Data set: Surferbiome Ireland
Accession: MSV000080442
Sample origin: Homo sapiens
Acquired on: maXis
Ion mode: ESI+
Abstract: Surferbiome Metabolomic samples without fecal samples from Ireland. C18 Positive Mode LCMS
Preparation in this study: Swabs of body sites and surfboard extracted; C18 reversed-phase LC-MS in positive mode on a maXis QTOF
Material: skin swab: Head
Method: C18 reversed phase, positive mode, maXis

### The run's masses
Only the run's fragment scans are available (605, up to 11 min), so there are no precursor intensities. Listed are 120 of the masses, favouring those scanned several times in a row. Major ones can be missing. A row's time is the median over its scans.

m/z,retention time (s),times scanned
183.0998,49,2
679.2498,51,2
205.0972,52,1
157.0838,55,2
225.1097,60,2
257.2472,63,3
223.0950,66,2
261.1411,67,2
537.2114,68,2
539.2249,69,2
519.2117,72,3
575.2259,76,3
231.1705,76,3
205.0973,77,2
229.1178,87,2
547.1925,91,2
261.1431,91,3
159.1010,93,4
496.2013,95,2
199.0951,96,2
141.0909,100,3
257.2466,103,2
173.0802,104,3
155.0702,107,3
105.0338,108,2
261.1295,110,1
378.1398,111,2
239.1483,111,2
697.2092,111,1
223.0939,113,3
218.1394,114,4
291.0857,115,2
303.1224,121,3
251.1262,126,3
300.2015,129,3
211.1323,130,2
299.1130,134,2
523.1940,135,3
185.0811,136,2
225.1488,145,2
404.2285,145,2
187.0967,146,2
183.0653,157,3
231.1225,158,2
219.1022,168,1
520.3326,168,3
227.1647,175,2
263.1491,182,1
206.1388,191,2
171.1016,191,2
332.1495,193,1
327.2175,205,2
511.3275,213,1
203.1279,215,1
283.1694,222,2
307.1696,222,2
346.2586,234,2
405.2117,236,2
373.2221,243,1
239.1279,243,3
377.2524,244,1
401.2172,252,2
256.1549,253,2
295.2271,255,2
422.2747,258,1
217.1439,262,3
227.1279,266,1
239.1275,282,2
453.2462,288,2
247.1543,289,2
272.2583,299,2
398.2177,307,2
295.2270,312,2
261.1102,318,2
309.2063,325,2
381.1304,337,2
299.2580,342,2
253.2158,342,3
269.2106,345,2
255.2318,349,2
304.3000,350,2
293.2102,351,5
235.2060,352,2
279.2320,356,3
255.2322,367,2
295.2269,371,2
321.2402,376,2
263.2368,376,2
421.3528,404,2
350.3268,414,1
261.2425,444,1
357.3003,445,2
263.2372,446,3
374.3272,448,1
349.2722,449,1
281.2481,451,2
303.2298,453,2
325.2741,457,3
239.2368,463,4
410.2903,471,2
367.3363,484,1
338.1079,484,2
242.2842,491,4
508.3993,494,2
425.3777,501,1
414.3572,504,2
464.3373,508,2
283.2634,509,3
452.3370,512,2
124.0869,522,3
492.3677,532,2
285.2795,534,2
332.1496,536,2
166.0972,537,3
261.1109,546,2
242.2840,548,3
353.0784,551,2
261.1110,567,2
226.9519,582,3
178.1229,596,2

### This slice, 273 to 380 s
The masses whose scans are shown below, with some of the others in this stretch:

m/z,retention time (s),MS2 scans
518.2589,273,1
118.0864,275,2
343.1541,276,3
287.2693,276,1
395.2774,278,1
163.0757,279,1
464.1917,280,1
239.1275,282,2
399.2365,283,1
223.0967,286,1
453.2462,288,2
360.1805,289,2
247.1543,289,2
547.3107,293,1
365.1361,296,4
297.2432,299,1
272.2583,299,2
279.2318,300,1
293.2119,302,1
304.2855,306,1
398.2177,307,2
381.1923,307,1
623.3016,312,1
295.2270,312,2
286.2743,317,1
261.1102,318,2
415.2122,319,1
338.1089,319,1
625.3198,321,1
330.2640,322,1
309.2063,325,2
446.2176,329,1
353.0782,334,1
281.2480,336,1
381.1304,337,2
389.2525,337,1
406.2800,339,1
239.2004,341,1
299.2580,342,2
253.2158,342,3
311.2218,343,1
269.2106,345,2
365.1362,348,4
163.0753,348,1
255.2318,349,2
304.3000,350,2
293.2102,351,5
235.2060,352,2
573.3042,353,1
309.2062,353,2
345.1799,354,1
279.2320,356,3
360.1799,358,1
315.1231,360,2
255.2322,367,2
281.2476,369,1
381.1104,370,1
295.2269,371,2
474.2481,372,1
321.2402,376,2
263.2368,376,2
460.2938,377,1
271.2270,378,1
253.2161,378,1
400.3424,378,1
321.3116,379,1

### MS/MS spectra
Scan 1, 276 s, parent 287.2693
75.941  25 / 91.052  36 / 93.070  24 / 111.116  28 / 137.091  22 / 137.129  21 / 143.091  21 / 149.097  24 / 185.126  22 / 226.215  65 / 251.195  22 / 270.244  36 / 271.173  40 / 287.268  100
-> Ion formula probably C16H35N2O2+. Much of the strong signal is not assigned to this ion.

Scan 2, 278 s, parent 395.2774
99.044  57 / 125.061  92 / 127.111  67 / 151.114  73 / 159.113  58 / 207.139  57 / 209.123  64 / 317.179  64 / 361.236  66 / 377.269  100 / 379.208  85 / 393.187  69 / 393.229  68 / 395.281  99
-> Ion formula probably C23H39O5+. A better scan would help confirm this. Much of the strong signal is not assigned to this ion.

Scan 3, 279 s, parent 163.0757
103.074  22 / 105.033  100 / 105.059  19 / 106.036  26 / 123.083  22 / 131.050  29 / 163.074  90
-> C10H11O2+; most likely C10H10O2 as [M+H]+. No structure assigned. A better scan would help confirm this. Confidence 0.90.
Assigned peaks:
- 163.074 C10H11O2+ precursor
- 131.050 C9H7O+ loss of CH4O
- 105.033 C7H5O+ loss of C3H6O
Ranked candidates for C10H10O2 [M+H]+:
- Benzoylacetone, CC(=O)CC(=O)c1ccccc1, p=0.35
- 1-(7-methoxycyclohepta-1,3,4,6-tetraen-1-yl)ethanone, COC1=CC=C=CC=C1C(C)=O, p=0.11
- 1-cyclopenta-2,4-dien-1-ylidene-5-hydroxypent-3-en-2-one, O=C(C=CCO)C=C1C=CC=C1, p=0.07
- Allyl benzoate, C=CCOC(=O)c1ccccc1, p=0.06
- something else, p=0.41

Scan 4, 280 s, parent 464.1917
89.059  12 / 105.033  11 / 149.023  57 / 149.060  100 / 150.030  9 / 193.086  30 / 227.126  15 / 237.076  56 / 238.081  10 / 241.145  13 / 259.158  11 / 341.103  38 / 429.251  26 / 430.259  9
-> C23H30NO9+; most likely C23H26O9 as [M+NH4]+. No structure assigned. A better scan would help confirm this. Confidence 0.91.
Assigned peaks:
- 259.158 C16H21NO2+•
- 241.145 C13H21O4+
- 237.076 C12H13O5+
- 193.086 C11H13O3+
- 149.060 C9H9O2+
- 149.023 C8H5O3+
- 105.033 C7H5O+
- 89.059 C4H9O2+
Ranked candidates for C23H26O9 [M+NH4]+:
- O=C(OCCOCCOC(=O)c1ccccc1C(=O)OCCOCCO)c1ccccc1 (in silico), p=0.20
- something else, p=0.80

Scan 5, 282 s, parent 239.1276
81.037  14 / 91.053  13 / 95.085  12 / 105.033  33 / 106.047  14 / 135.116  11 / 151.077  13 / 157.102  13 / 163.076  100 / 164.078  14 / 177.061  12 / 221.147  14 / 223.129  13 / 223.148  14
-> C13H19O4+; most likely C13H18O4 as [M+H]+. No structure assigned. Much of the strong signal is not assigned to this ion.

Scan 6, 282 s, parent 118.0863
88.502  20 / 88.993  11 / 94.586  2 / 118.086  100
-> Ion formula probably C5H12NO2+. A better scan would help confirm this.

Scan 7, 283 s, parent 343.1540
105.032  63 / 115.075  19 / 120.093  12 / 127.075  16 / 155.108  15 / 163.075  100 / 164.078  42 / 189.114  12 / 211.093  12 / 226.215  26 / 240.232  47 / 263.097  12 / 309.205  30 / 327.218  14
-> Tentatively Di(propylene glycol) dibenzoate, CC(COCC(C)OC(=O)c1ccccc1)OC(=O)c1ccccc1 or a related isomer (C20H22O5, [M+H]+). Much of the strong signal is not assigned to this ion.

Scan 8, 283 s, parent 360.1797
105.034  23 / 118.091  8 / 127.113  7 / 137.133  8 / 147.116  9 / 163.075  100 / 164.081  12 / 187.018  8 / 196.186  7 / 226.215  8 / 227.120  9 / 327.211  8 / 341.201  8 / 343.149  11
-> Ion formula C20H26NO5+; adduct and structure open. A better scan would help confirm this. Confidence 0.94.
Assigned peaks:
- 163.075 C10H11O2+ loss of C10H15NO3
- 137.133 C10H17+
- 105.034 C7H5O+

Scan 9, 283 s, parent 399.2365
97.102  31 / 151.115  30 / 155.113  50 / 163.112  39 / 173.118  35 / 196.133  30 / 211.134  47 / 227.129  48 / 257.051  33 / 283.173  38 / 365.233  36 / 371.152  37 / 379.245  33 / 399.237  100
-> Ion formula probably C21H35O7+. A better scan would help confirm this. Much of the strong signal is not assigned to this ion.

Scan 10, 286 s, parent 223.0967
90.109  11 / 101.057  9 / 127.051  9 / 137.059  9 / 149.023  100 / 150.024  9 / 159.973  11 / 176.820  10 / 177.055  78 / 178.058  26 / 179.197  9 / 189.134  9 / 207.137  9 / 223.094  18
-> [M+H]+ of C12H14O4, probably Diethyl phthalate, CCOC(=O)c1ccccc1C(=O)OCC. A better scan would help confirm this. Confidence 0.80.
Assigned peaks:
- 223.094 C12H15O4+ precursor
- 177.055 C10H9O3+ loss of C2H6O
- 149.023 C8H5O3+ loss of C4H10O
- 137.059 C8H9O2+ loss of C4H6O2
Ranked candidates for C12H14O4 [M+H]+:
- Diethyl phthalate, CCOC(=O)c1ccccc1C(=O)OCC, p=0.80
- something else, p=0.20

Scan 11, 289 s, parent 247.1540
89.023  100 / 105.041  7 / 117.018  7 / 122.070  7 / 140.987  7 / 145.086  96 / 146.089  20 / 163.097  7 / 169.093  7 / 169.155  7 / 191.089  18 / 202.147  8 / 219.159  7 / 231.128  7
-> Ion formula probably C12H23O5+. A better scan would help confirm this. Confidence 0.82.
Assigned peaks:
- 219.159 C11H23O4+ loss of CO
- 163.097 C7H15O4+ loss of C5H8O
- 145.086 C7H13O3+ loss of C5H10O2
- 117.018 C4H5O4+ loss of C8H18O
- 89.023 C3H5O3+ loss of C9H18O2
Ranked candidates for C12H22O5 [M+H]+:
- butyl 2-(2-butoxy-2-oxoethoxy)acetate, CCCCOC(=O)COCC(=O)OCCCC, p=0.09
- dibutyl (s)-malate, CCCCOC(=O)CC(O)C(=O)OCCCC, p=0.07
- something else, p=0.84

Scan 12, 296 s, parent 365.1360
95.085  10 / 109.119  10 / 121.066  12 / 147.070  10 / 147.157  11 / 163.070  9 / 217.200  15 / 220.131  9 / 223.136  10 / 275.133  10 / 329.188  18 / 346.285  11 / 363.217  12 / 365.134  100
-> Ion formula probably C20H22NaO5+. Another ion of the same compound would help confirm this.

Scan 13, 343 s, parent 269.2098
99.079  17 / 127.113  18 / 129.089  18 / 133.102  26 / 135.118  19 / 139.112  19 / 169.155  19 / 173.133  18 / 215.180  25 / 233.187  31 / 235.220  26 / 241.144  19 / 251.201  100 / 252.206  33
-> Ion formula probably C16H29O3+. A better scan would help confirm this. Much of the strong signal is not assigned to this ion.

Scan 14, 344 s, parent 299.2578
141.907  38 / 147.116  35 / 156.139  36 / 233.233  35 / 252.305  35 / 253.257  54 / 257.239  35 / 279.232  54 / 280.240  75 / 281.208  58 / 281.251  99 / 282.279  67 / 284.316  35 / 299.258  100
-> Ion formula probably C18H35O3+. Much of the strong signal is not assigned to this ion.

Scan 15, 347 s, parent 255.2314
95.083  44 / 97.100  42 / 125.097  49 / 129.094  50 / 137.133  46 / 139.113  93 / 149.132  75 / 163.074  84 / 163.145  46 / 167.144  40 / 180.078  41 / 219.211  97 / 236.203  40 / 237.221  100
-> Ion formula C16H31O2+; adduct and structure open. Much of the strong signal is not assigned to this ion.

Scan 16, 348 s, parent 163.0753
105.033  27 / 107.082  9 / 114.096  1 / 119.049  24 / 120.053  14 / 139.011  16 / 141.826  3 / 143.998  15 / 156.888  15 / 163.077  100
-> C10H11O2+; most likely C10H10O2 as [M+H]+. No structure assigned.

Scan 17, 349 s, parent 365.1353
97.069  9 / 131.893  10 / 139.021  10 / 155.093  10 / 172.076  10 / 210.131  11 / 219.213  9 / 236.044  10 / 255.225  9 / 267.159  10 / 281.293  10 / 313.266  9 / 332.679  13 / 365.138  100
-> Ion formula probably C20H22NaO5+. Another ion of the same compound would help confirm this.

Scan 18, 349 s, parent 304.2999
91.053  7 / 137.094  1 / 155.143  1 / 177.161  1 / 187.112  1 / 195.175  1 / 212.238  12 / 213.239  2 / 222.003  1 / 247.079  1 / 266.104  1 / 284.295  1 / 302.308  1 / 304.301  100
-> Tentatively Benzododecinium, CCCCCCCCCCCC[N+](C)(C)Cc1ccccc1 or a related isomer (C21H38N, [M]+). Confidence 0.62.
Assigned peaks:
- 304.301 C21H38N+ precursor
- 212.238 C14H30N+ loss of C7H8
- 91.053 C7H7+

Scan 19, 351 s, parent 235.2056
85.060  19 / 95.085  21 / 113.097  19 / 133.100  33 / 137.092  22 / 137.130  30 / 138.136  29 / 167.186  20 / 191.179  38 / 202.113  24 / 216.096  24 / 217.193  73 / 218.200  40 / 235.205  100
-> Ion formula C16H27O+; adduct and structure open. Much of the strong signal is not assigned to this ion.

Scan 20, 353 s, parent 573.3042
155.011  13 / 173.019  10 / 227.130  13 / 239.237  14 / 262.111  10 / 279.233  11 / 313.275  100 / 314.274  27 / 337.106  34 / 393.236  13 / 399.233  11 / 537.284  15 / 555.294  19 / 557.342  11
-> Tentatively the lipid LPI 16:0 (C25H49O12P, [M+H]+). Confidence 0.57.
Assigned peaks:
- 555.294 C25H48O11P+ loss of H2O
- 537.284 C25H46O10P+ loss of 2 H2O
- 313.275 C19H37O3+
- 279.233 C18H31O2+
- 239.237 C16H31O+
- 155.011 C3H8O5P+

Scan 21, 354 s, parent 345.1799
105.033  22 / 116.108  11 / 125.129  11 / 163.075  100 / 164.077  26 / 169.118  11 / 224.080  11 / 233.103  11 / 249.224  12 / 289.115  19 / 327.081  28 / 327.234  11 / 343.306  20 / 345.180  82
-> Ion formula probably C19H25N2O4+. A better scan would help confirm this.

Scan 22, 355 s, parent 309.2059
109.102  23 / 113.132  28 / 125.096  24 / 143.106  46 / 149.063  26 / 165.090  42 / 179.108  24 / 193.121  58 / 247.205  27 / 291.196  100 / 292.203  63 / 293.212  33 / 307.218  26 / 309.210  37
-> Ion formula probably C18H29O4+.

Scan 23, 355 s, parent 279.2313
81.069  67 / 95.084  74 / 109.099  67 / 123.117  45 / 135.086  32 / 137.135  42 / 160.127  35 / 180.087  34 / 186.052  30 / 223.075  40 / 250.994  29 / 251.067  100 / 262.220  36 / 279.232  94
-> Ion formula C18H31O2+; adduct and structure open. A better scan would help confirm this. Much of the strong signal is not assigned to this ion.

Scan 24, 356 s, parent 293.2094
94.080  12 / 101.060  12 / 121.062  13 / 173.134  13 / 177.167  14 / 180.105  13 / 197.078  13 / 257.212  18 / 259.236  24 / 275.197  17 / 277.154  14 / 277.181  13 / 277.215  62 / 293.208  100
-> Ion formula probably C16H30NaO3+. Another ion of the same compound would help confirm this.

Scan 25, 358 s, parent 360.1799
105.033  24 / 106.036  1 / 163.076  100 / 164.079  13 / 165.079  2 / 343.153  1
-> Ion formula C20H26NO5+; adduct and structure open. A better scan would help confirm this.

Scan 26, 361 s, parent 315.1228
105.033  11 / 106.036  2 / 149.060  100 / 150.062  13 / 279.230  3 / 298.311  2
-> [M+H]+ of C18H18O5; probably Diethylene glycol dibenzoate, O=C(OCCOCCOC(=O)c1ccccc1)c1ccccc1 or a near isomer. Confidence 0.89.
Assigned peaks:
- 149.060 C9H9O2+ loss of C9H10O3
- 105.033 C7H5O+
Ranked candidates for C18H18O5 [M+H]+:
- Diethylene glycol dibenzoate, O=C(OCCOCCOC(=O)c1ccccc1)c1ccccc1, p=0.43
- something else, p=0.57

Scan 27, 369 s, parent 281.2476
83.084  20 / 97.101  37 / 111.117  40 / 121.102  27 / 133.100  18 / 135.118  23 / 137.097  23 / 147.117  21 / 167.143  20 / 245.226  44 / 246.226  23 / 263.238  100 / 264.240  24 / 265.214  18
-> Ion formula C18H33O2+; adduct and structure open. Confidence 1.00.
Assigned peaks:
- 263.238 C18H31O+ loss of H2O
- 245.226 C18H29+ loss of 2 H2O
- 167.143 C11H19O+ loss of C7H14O
- 147.117 C11H15+
- 137.097 C9H13O+ loss of C9H20O
- 133.100 C10H13+
- 121.102 C9H13+ loss of C9H20O2
- 111.117 C8H15+ loss of C10H18O2
- 97.101 C7H13+ loss of C11H20O2

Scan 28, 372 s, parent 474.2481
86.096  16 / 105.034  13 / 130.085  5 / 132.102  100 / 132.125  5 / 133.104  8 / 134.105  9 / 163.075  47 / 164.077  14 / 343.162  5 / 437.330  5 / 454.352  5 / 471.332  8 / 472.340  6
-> Ion formula probably C26H36NO7+. A better scan would help confirm this. Confidence 0.80.
Assigned peaks:
- 163.075 C10H11O2+
- 132.102 C6H14NO2+
- 130.085 C6H12NO2+
- 105.034 C7H5O+
- 86.096 C5H12N+

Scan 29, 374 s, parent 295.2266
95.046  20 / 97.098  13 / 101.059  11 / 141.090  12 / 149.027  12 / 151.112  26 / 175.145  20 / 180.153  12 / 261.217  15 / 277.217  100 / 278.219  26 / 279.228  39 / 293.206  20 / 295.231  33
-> Ion formula C18H31O3+; adduct and structure open. Much of the strong signal is not assigned to this ion.

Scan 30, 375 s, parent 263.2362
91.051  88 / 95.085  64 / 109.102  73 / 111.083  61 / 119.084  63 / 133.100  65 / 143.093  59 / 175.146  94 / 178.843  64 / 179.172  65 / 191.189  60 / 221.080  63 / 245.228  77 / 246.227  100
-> By mass alone: 109.102 C8H13+, 95.085 C7H11+.

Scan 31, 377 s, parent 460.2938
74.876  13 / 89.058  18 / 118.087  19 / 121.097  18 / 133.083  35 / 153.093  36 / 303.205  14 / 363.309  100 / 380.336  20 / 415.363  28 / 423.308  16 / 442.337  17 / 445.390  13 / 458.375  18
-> Ion formula probably C20H46NO8S+. A better scan would help confirm this. Much of the strong signal is not assigned to this ion.

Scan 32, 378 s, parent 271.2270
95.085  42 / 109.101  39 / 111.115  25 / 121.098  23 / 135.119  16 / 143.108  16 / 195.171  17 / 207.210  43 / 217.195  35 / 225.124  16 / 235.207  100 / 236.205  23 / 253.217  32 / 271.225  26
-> Ion formula C16H31O3+; adduct and structure open. Much of the strong signal is not assigned to this ion.

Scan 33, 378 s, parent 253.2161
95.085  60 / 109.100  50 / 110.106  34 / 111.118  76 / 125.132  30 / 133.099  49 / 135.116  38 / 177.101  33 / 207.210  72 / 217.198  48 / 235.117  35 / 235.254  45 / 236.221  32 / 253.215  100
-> Ion formula C16H29O2+; adduct and structure open. Much of the strong signal is not assigned to this ion.

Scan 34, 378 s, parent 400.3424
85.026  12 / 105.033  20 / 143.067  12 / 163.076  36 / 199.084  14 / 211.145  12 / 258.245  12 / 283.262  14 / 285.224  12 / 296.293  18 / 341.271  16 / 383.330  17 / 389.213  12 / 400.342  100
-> Ion formula probably C23H46NO4+.

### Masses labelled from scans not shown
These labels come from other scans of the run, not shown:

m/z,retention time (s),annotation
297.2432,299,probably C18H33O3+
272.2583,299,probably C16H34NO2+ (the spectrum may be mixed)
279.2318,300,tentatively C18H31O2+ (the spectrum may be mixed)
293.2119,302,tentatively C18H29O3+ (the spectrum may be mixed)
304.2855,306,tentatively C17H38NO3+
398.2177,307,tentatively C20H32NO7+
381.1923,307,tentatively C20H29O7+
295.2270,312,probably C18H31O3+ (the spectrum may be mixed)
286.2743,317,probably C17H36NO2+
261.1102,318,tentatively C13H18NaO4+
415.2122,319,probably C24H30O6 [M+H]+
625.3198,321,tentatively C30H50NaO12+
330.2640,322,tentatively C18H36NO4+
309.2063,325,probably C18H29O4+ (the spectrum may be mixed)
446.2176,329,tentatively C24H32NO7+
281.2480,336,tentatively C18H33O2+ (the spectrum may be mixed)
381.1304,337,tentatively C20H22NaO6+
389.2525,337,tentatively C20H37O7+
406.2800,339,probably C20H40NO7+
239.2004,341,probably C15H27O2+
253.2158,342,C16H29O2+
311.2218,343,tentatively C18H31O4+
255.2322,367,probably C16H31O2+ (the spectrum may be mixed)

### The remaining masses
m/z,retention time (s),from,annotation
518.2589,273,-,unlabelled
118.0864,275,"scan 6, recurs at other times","tentatively C5H12NO2+ (perhaps background, or a peak's tail)"
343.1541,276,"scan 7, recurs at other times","tentatively Di(propylene glycol) dibenzoate or an isomer, C20H22O5 [M+H]+ (the spectrum may be mixed), usually a lab contaminant (perhaps background, or a peak's tail)"
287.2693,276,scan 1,tentatively C16H35N2O2+ (the spectrum may be mixed)
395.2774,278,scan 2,tentatively C23H39O5+ (the spectrum may be mixed)
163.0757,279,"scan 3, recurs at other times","probably C10H10O2 [M+H]+ (perhaps background, or a peak's tail)"
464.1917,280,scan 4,probably C23H26O9 [M+NH4]+
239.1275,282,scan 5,probably C13H18O4 [M+H]+ (the spectrum may be mixed)
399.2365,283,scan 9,tentatively C21H35O7+ (the spectrum may be mixed)
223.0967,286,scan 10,"likely Diethyl phthalate, C12H14O4 [M+H]+, usually a lab contaminant"
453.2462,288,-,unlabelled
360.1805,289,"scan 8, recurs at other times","probably C20H26NO5+ (perhaps background, or a peak's tail)"
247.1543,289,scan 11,tentatively C12H23O5+
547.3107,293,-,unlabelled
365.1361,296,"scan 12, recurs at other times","tentatively C20H22NaO5+ (perhaps background, or a peak's tail)"
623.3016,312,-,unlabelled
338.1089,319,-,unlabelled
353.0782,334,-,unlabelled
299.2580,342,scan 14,tentatively C18H35O3+ (the spectrum may be mixed)
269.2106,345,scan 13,tentatively C16H29O3+ (the spectrum may be mixed)
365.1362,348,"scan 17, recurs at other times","tentatively C20H22NaO5+ (perhaps background, or a peak's tail)"
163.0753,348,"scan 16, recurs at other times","probably C10H10O2 [M+H]+ (perhaps background, or a peak's tail)"
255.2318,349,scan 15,probably C16H31O2+ (the spectrum may be mixed)
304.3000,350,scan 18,"tentatively Benzododecinium or an isomer, C21H38N [M]+, usually a lab contaminant"
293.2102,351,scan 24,tentatively C16H30NaO3+
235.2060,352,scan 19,probably C16H27O+ (the spectrum may be mixed)
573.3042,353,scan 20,"tentatively LPI 16:0, C25H49O12P [M+H]+"
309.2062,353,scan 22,tentatively C18H29O4+
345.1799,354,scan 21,tentatively C19H25N2O4+
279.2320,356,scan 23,probably C18H31O2+ (the spectrum may be mixed)
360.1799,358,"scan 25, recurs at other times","probably C20H26NO5+ (perhaps background, or a peak's tail)"
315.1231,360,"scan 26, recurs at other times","likely Diethylene glycol dibenzoate or an isomer, C18H18O5 [M+H]+, usually a lab contaminant (perhaps background, or a peak's tail)"
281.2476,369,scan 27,C18H33O2+
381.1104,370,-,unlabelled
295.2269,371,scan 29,probably C18H31O3+ (the spectrum may be mixed)
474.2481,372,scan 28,tentatively C26H36NO7+
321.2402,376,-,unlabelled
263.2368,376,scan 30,unlabelled
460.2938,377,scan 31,tentatively C20H46NO8S+ (the spectrum may be mixed)
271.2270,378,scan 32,probably C16H31O3+ (the spectrum may be mixed)
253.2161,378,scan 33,probably C16H29O2+ (the spectrum may be mixed)
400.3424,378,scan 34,tentatively C23H46NO4+
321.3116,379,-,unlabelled